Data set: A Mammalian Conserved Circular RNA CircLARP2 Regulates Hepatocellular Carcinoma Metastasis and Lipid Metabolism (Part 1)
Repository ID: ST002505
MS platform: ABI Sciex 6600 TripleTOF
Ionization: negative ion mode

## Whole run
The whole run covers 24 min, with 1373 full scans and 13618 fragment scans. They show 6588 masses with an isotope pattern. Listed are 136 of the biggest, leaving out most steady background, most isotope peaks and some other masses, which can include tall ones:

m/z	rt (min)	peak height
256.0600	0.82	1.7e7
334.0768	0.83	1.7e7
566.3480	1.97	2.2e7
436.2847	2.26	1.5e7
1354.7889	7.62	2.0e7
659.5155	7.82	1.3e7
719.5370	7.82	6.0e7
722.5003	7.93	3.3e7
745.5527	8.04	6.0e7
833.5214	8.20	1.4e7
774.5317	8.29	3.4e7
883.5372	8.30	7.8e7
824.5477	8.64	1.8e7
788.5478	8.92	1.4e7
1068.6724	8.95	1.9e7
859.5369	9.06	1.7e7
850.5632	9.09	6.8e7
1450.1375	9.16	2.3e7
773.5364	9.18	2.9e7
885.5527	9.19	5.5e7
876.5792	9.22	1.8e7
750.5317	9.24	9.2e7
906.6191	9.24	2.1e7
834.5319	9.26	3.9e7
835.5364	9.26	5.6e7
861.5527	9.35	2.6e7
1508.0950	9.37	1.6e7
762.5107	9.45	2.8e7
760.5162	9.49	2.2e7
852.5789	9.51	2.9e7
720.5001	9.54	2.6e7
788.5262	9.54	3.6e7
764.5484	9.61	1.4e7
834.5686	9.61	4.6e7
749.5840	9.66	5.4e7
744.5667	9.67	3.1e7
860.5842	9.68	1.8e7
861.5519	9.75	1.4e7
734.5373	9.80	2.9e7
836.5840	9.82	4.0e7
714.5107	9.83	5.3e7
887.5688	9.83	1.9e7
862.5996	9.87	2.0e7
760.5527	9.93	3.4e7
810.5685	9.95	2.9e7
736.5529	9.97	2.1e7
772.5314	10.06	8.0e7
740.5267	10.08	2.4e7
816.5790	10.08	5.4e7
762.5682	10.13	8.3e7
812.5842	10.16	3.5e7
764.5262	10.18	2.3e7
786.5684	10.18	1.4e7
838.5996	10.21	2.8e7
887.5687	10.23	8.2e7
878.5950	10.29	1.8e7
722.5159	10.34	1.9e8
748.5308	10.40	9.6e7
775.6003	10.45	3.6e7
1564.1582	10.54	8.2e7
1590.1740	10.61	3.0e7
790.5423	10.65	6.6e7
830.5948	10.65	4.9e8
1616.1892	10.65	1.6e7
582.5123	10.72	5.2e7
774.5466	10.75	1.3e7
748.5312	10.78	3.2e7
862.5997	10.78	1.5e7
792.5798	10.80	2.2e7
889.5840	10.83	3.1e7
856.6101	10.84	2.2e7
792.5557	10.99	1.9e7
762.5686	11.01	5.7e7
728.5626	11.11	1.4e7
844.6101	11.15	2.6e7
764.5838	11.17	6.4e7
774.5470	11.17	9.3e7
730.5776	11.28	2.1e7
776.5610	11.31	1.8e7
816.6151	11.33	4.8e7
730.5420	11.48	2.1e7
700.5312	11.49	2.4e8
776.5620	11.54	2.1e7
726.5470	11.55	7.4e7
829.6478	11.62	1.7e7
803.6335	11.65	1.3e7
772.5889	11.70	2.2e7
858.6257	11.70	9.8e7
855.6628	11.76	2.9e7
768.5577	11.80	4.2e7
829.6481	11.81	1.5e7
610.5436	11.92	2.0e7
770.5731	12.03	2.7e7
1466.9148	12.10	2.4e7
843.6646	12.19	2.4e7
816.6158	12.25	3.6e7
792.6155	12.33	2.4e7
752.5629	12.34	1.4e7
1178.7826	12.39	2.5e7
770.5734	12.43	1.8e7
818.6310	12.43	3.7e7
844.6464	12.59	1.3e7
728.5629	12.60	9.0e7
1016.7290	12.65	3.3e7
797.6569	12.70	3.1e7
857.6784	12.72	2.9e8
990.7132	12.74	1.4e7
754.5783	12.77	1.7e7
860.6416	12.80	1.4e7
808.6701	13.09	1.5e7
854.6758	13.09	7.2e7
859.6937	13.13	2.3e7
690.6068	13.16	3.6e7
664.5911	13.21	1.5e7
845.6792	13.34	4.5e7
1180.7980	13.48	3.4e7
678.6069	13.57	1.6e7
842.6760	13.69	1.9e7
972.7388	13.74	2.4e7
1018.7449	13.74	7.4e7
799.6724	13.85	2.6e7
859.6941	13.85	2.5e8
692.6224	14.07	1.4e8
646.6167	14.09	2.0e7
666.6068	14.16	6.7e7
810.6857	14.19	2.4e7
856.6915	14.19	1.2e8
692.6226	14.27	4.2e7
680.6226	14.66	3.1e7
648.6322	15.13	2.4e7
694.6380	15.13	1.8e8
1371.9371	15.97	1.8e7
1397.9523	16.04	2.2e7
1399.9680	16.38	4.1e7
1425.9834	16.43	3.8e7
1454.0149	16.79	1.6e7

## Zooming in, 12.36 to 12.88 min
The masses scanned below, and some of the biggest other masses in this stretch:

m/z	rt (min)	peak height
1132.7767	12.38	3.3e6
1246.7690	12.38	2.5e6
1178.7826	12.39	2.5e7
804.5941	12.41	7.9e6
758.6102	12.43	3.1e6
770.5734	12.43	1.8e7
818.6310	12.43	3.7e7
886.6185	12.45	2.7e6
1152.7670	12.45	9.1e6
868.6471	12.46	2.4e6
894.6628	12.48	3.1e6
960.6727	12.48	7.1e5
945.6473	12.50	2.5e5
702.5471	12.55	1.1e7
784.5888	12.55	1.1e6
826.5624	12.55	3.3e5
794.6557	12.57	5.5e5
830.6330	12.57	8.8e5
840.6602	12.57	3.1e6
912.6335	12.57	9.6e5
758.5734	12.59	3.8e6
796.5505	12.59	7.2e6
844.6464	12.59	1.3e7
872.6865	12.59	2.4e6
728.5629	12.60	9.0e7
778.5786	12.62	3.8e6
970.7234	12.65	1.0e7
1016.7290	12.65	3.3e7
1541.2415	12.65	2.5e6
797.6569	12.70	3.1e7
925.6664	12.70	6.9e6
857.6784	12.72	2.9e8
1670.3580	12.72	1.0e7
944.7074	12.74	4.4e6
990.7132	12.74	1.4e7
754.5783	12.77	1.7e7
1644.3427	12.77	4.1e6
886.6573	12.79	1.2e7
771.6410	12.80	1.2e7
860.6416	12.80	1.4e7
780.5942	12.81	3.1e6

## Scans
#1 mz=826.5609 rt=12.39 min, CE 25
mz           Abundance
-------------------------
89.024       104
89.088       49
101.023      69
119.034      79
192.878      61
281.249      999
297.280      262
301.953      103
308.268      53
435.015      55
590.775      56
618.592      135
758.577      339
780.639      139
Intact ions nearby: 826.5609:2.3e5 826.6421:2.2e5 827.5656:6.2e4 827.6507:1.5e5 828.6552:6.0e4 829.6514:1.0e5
Tentatively the lipid PE 37:1 (C42H82NO8P, [M-H+HCOONa]-). Another ion of the same compound would help confirm this.
Peak assignments:
  297.280 C19H37O2-
  281.249 C18H33O2-
  89.024 C3H5O3-

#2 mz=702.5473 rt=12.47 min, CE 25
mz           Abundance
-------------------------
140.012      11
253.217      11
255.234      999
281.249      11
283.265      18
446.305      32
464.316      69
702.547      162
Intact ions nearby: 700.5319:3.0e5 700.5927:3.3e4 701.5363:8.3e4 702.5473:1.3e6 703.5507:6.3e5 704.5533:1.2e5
Ion formula C39H77NO7P-; adduct and structure open. Class: Glycerophospholipids.
Peak assignments:
  702.547 C39H77NO7P- (precursor)
  464.316 C23H47NO6P-
  255.234 C16H31O2-

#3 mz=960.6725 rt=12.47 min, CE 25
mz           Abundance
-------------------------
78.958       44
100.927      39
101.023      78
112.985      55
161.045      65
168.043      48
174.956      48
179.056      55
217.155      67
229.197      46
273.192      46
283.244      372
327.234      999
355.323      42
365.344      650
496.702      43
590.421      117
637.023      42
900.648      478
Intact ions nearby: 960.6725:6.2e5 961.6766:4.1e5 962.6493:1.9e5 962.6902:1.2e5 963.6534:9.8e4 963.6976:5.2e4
phosphatidylcholine; PC 22:6_24:1; C54H94NO8P; [M+HCOO]-.
Peak assignments:
  590.421 C31H61NO7P-
  365.344 C24H45O2-
  355.323 C22H43O3-
  327.234 C22H31O2-
  283.244 C21H31-
  229.197 C17H25-
  161.045 C6H9O5-

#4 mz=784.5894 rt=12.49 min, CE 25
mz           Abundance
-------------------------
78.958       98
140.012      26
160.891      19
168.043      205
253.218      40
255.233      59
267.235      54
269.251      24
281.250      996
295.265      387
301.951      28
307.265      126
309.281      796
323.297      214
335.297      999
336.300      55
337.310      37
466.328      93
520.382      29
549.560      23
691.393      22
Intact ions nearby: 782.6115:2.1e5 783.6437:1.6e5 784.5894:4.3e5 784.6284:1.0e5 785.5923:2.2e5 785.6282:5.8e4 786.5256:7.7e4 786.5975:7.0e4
PE 39:2, C44H84NO8P, [M-H]-; phosphatidylethanolamine by its class-specific fragments.
Peak assignments:
  335.297 C22H39O2-
  323.297 C21H39O2-
  309.281 C20H37O2-
  307.265 C20H35O2-
  295.265 C19H35O2-
  281.250 C18H33O2-
  255.233 C16H31O2-
  168.043 C4H11NO4P-

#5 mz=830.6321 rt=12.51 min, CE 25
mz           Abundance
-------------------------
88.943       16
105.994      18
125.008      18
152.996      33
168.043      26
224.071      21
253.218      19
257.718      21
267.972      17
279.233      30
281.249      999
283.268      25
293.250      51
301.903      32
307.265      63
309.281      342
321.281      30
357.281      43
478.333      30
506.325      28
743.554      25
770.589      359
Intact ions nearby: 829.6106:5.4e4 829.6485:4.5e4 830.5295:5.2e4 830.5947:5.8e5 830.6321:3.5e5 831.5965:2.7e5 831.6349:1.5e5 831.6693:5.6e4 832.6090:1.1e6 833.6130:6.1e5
Ion formula probably C46H89NO9P-. Class: Glycerophospholipids. Another ion of the same compound would help confirm this. The spectrum may be mixed.
Peak assignments:
  357.281 C24H37O2-
  309.281 C20H37O2-
  307.265 C20H35O2-
  293.250 C19H33O2-
  281.249 C18H33O2-

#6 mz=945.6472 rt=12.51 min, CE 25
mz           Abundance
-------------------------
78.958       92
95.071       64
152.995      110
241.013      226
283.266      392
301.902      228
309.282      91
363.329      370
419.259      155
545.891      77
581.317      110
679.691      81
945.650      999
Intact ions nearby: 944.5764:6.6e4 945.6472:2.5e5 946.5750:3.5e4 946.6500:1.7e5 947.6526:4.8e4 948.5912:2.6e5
The fragments point to phosphatidylinositol: PI 18:0_24:2, C51H95O13P, [M-H]-.
Peak assignments:
  945.650 C51H94O13P- (precursor)
  419.259 C21H40O6P-
  283.266 C18H35O2-
  241.013 C6H10O8P-
  152.995 C3H6O5P-

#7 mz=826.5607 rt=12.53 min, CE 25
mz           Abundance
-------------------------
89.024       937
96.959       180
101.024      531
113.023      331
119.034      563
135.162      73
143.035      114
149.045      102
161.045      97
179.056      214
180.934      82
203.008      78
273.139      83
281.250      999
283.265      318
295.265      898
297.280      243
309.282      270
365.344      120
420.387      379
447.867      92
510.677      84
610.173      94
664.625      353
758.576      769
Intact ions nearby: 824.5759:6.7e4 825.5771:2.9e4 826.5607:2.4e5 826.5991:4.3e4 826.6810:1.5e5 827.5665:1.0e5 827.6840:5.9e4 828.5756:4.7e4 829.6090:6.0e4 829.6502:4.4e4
Tentatively the lipid PE 37:1 (C42H82NO8P, [M-H+HCOONa]-). Another ion of the same compound would help confirm this.
Peak assignments:
  664.625 C42H82NO4-
  420.387 C27H50NO2-
  365.344 C24H45O2-
  309.282 C20H37O2-
  295.265 C19H35O2-
  283.265 C18H35O2-
  281.250 C18H33O2-
  179.056 C6H11O6-
  161.045 C6H9O5-
  149.045 C5H9O5-
  143.035 C6H7O4-
  119.034 C4H7O4-
  101.024 C4H5O3-

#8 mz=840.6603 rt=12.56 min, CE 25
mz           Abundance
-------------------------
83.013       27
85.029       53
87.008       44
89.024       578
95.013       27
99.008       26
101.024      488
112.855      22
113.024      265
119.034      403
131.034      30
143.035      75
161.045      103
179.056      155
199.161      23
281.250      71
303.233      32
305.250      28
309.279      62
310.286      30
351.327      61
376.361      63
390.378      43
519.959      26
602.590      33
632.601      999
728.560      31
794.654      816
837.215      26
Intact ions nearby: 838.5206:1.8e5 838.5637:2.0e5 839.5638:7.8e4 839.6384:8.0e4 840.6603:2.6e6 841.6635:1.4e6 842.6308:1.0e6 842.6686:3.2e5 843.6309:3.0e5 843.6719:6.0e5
Ion formula C48H90NO10-; adduct and structure open.
Peak assignments:
  794.654 C47H88NO8- (loss of CH2O2)
  632.601 C41H78NO3-
  351.327 C23H43O2-
  281.250 C18H33O2-
  179.056 C6H11O6-
  161.045 C6H9O5-
  143.035 C6H7O4-
  119.034 C4H7O4-

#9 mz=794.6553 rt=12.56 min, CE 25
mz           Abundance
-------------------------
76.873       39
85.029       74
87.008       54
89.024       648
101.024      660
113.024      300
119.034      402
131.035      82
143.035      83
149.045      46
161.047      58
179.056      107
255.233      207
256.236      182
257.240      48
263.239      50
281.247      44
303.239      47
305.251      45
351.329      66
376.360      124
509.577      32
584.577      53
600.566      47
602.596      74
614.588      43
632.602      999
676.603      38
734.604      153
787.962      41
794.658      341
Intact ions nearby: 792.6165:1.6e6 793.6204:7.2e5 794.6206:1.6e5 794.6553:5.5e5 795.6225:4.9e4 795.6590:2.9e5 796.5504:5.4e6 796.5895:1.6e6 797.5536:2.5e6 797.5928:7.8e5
Comes out with scan 8, and the two masses fit one molecule, C47H89NO8, as [M+HCOO]- there and [M-H]- here. Lipid HexCer 41:2;O2 (C47H89NO8, [M-H]-); chains and positions are not fixed.

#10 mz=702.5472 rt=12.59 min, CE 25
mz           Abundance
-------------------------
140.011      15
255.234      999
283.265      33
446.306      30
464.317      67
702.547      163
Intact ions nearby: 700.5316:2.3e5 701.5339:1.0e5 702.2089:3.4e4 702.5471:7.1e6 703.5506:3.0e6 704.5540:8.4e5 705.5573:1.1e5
Ion formula C39H77NO7P-; adduct and structure open. Class: Glycerophospholipids.
Peak assignments:
  702.547 C39H77NO7P- (precursor)
  464.317 C23H47NO6P-
  255.234 C16H31O2-

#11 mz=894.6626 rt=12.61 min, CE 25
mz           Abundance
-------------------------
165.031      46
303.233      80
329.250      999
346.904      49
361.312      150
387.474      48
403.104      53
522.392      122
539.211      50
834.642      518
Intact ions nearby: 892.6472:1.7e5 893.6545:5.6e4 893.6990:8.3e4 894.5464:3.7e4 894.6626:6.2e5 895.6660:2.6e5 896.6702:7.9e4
Tentatively the lipid PC O-42:5 (C50H92NO7P, [M+HCOO]-).
Peak assignments:
  834.642 C49H89NO7P- (loss of C2H4O2)
  361.312 C24H41O2-
  329.250 C22H33O2-
  303.233 C20H31O2-

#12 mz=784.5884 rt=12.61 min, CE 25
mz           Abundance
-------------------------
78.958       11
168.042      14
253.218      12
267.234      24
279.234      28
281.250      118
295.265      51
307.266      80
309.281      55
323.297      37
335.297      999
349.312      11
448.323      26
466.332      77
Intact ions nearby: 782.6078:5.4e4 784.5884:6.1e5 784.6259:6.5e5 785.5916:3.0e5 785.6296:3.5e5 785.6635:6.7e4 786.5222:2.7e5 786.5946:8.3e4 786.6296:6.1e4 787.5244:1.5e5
C44H83NO8P-; most likely C44H84NO8P as [M-H]-. No structure assigned. Class: Glycerophospholipids. The spectrum may be mixed.
Peak assignments:
  466.332 C23H49NO6P-
  335.297 C22H39O2-
  309.281 C20H37O2-
  307.266 C20H35O2-
  295.265 C19H35O2-
  281.250 C18H33O2-

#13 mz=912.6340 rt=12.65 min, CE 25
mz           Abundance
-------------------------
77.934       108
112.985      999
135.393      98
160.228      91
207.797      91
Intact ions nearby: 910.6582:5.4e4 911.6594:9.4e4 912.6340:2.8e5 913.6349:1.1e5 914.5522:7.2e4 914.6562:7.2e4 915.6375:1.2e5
Ion formula probably C48H92NNaO11P-. Another ion of the same compound would help confirm this.

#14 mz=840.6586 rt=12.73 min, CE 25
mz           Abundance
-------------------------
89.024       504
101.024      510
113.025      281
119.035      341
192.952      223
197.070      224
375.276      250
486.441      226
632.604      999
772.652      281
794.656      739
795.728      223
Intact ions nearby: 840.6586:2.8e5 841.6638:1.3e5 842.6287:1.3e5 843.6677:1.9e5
Elutes with scan 9, and the two masses fit one molecule, C47H89NO8, as [M-H]- there and [M+HCOO]- here. That would make the ion C48H90NO10-.

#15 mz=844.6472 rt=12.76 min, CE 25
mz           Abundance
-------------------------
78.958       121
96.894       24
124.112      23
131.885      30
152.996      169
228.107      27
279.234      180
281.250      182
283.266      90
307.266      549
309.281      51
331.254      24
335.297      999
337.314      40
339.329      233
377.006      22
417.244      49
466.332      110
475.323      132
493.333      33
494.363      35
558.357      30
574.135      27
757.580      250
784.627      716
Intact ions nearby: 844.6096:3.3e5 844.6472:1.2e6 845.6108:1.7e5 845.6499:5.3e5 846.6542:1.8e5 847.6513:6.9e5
Tentatively the lipid PC O-38:2 (C46H90NO7P, [M+HCOO]-).
Peak assignments:
  784.627 C45H87NO7P- (loss of C2H4O2)
  757.580 C46H80NO5P-•
  466.332 C23H49NO6P-
  417.244 C28H33O3-
  339.329 C22H43O2-
  335.297 C22H39O2-
  309.281 C20H37O2-
  307.266 C20H35O2-
  283.266 C18H35O2-
  281.250 C18H33O2-
  279.234 C18H31O2-
  152.996 C3H6O5P-

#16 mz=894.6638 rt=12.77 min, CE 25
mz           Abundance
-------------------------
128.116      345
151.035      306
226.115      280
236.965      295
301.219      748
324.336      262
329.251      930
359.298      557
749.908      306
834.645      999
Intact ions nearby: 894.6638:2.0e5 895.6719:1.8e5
Ion formula C51H93NO9P-; adduct and structure open. This scan alone may not settle the call.

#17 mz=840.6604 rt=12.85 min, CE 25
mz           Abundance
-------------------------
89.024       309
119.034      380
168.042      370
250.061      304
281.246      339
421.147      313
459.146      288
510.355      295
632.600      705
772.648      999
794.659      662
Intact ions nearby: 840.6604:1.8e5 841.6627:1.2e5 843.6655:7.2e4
This mass peaks at the same time as that of scan 9, and together they fit one molecule, C47H89NO8, as [M-H]- there and [M+HCOO]- here. So this ion is probably C48H90NO10-.

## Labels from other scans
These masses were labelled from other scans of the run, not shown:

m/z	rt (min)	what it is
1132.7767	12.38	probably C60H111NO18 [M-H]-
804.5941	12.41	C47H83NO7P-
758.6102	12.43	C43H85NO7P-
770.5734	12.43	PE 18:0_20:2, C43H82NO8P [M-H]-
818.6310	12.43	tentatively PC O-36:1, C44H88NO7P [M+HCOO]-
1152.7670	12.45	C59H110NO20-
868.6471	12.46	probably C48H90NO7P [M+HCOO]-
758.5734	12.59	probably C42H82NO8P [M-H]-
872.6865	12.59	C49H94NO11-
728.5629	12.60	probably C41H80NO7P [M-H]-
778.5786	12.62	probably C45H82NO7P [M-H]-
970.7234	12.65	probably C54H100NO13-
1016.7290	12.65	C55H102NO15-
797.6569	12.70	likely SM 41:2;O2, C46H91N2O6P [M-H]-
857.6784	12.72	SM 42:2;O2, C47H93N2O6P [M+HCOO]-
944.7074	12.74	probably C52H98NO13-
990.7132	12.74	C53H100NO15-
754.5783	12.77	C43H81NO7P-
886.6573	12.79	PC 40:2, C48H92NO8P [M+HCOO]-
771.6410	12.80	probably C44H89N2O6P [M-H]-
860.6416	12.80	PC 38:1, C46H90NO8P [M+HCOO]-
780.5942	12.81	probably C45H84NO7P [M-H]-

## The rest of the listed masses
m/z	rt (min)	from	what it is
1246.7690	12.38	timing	probably [M+CF3COO]- of the molecule that gives 1132.7767 (C60H111NO18)
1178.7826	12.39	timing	probably [M+HCOO]- of the molecule that gives 1132.7767 (C60H111NO18)
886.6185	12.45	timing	probably [M+HCOO+HCOONa]- of the molecule that gives 818.6310 (tentatively PC O-36:1)
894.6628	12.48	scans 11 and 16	tentatively PC O-42:5, C50H92NO7P [M+HCOO]-
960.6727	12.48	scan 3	PC 22:6_24:1, C54H94NO8P [M+HCOO]-
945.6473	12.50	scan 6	PI 18:0_24:2, C51H95O13P [M-H]-
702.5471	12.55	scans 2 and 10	C39H77NO7P-
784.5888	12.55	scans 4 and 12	PE 39:2, C44H84NO8P [M-H]-
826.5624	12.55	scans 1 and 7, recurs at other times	tentatively PE 37:1, C42H82NO8P [M-H+HCOONa]- (perhaps background, or a peak's tail)
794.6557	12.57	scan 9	likely HexCer 41:2;O2, C47H89NO8 [M-H]-
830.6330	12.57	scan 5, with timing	tentatively C46H89NO9P- (the spectrum may be mixed), though it may just be [M+Cl]- of the molecule that gives 794.6557 (likely HexCer 41:2;O2)
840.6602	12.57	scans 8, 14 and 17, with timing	probably [M+HCOO]- of the molecule that gives 794.6557 (likely HexCer 41:2;O2)
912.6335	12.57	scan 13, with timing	probably [M+HCOO+HCOONa]- of the molecule that gives 844.6464 (tentatively PC O-38:2)
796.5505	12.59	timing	probably [M-H+HCOONa]- of the molecule that gives 728.5629 (C41H80NO7P)
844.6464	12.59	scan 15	tentatively PC O-38:2, C46H90NO7P [M+HCOO]-
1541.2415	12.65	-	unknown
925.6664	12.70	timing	probably [M+HCOO+HCOONa]- of the molecule that gives 857.6784 (SM 42:2;O2)
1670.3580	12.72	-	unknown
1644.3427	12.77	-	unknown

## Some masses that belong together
- At 12.38 min, 3 masses probably come from one molecule, C60H111NO18: 1132.7767 [M-H]-, 1178.7826 [M+HCOO]- and 1246.7690 [M+CF3COO]-.
- At 12.43 min, 2 masses probably come from one molecule, tentatively PC O-36:1 (C44H88NO7P): 818.6310 [M+HCOO]- and 886.6185 [M+HCOO+HCOONa]-.
- At 12.57 min, 2 masses probably come from one molecule, likely HexCer 41:2;O2 (C47H89NO8): 794.6557 [M-H]- and 840.6602 [M+HCOO]-.
- At 12.59 min, 2 masses probably come from one molecule, tentatively PC O-38:2 (C46H90NO7P): 844.6464 [M+HCOO]- and 912.6335 [M+HCOO+HCOONa]-.
- At 12.60 min, 2 masses probably come from one molecule, C41H80NO7P: 728.5629 [M-H]- and 796.5505 [M-H+HCOONa]-.
- At 12.72 min, 2 masses probably come from one molecule, SM 42:2;O2 (C47H93N2O6P): 857.6784 [M+HCOO]- and 925.6664 [M+HCOO+HCOONa]-.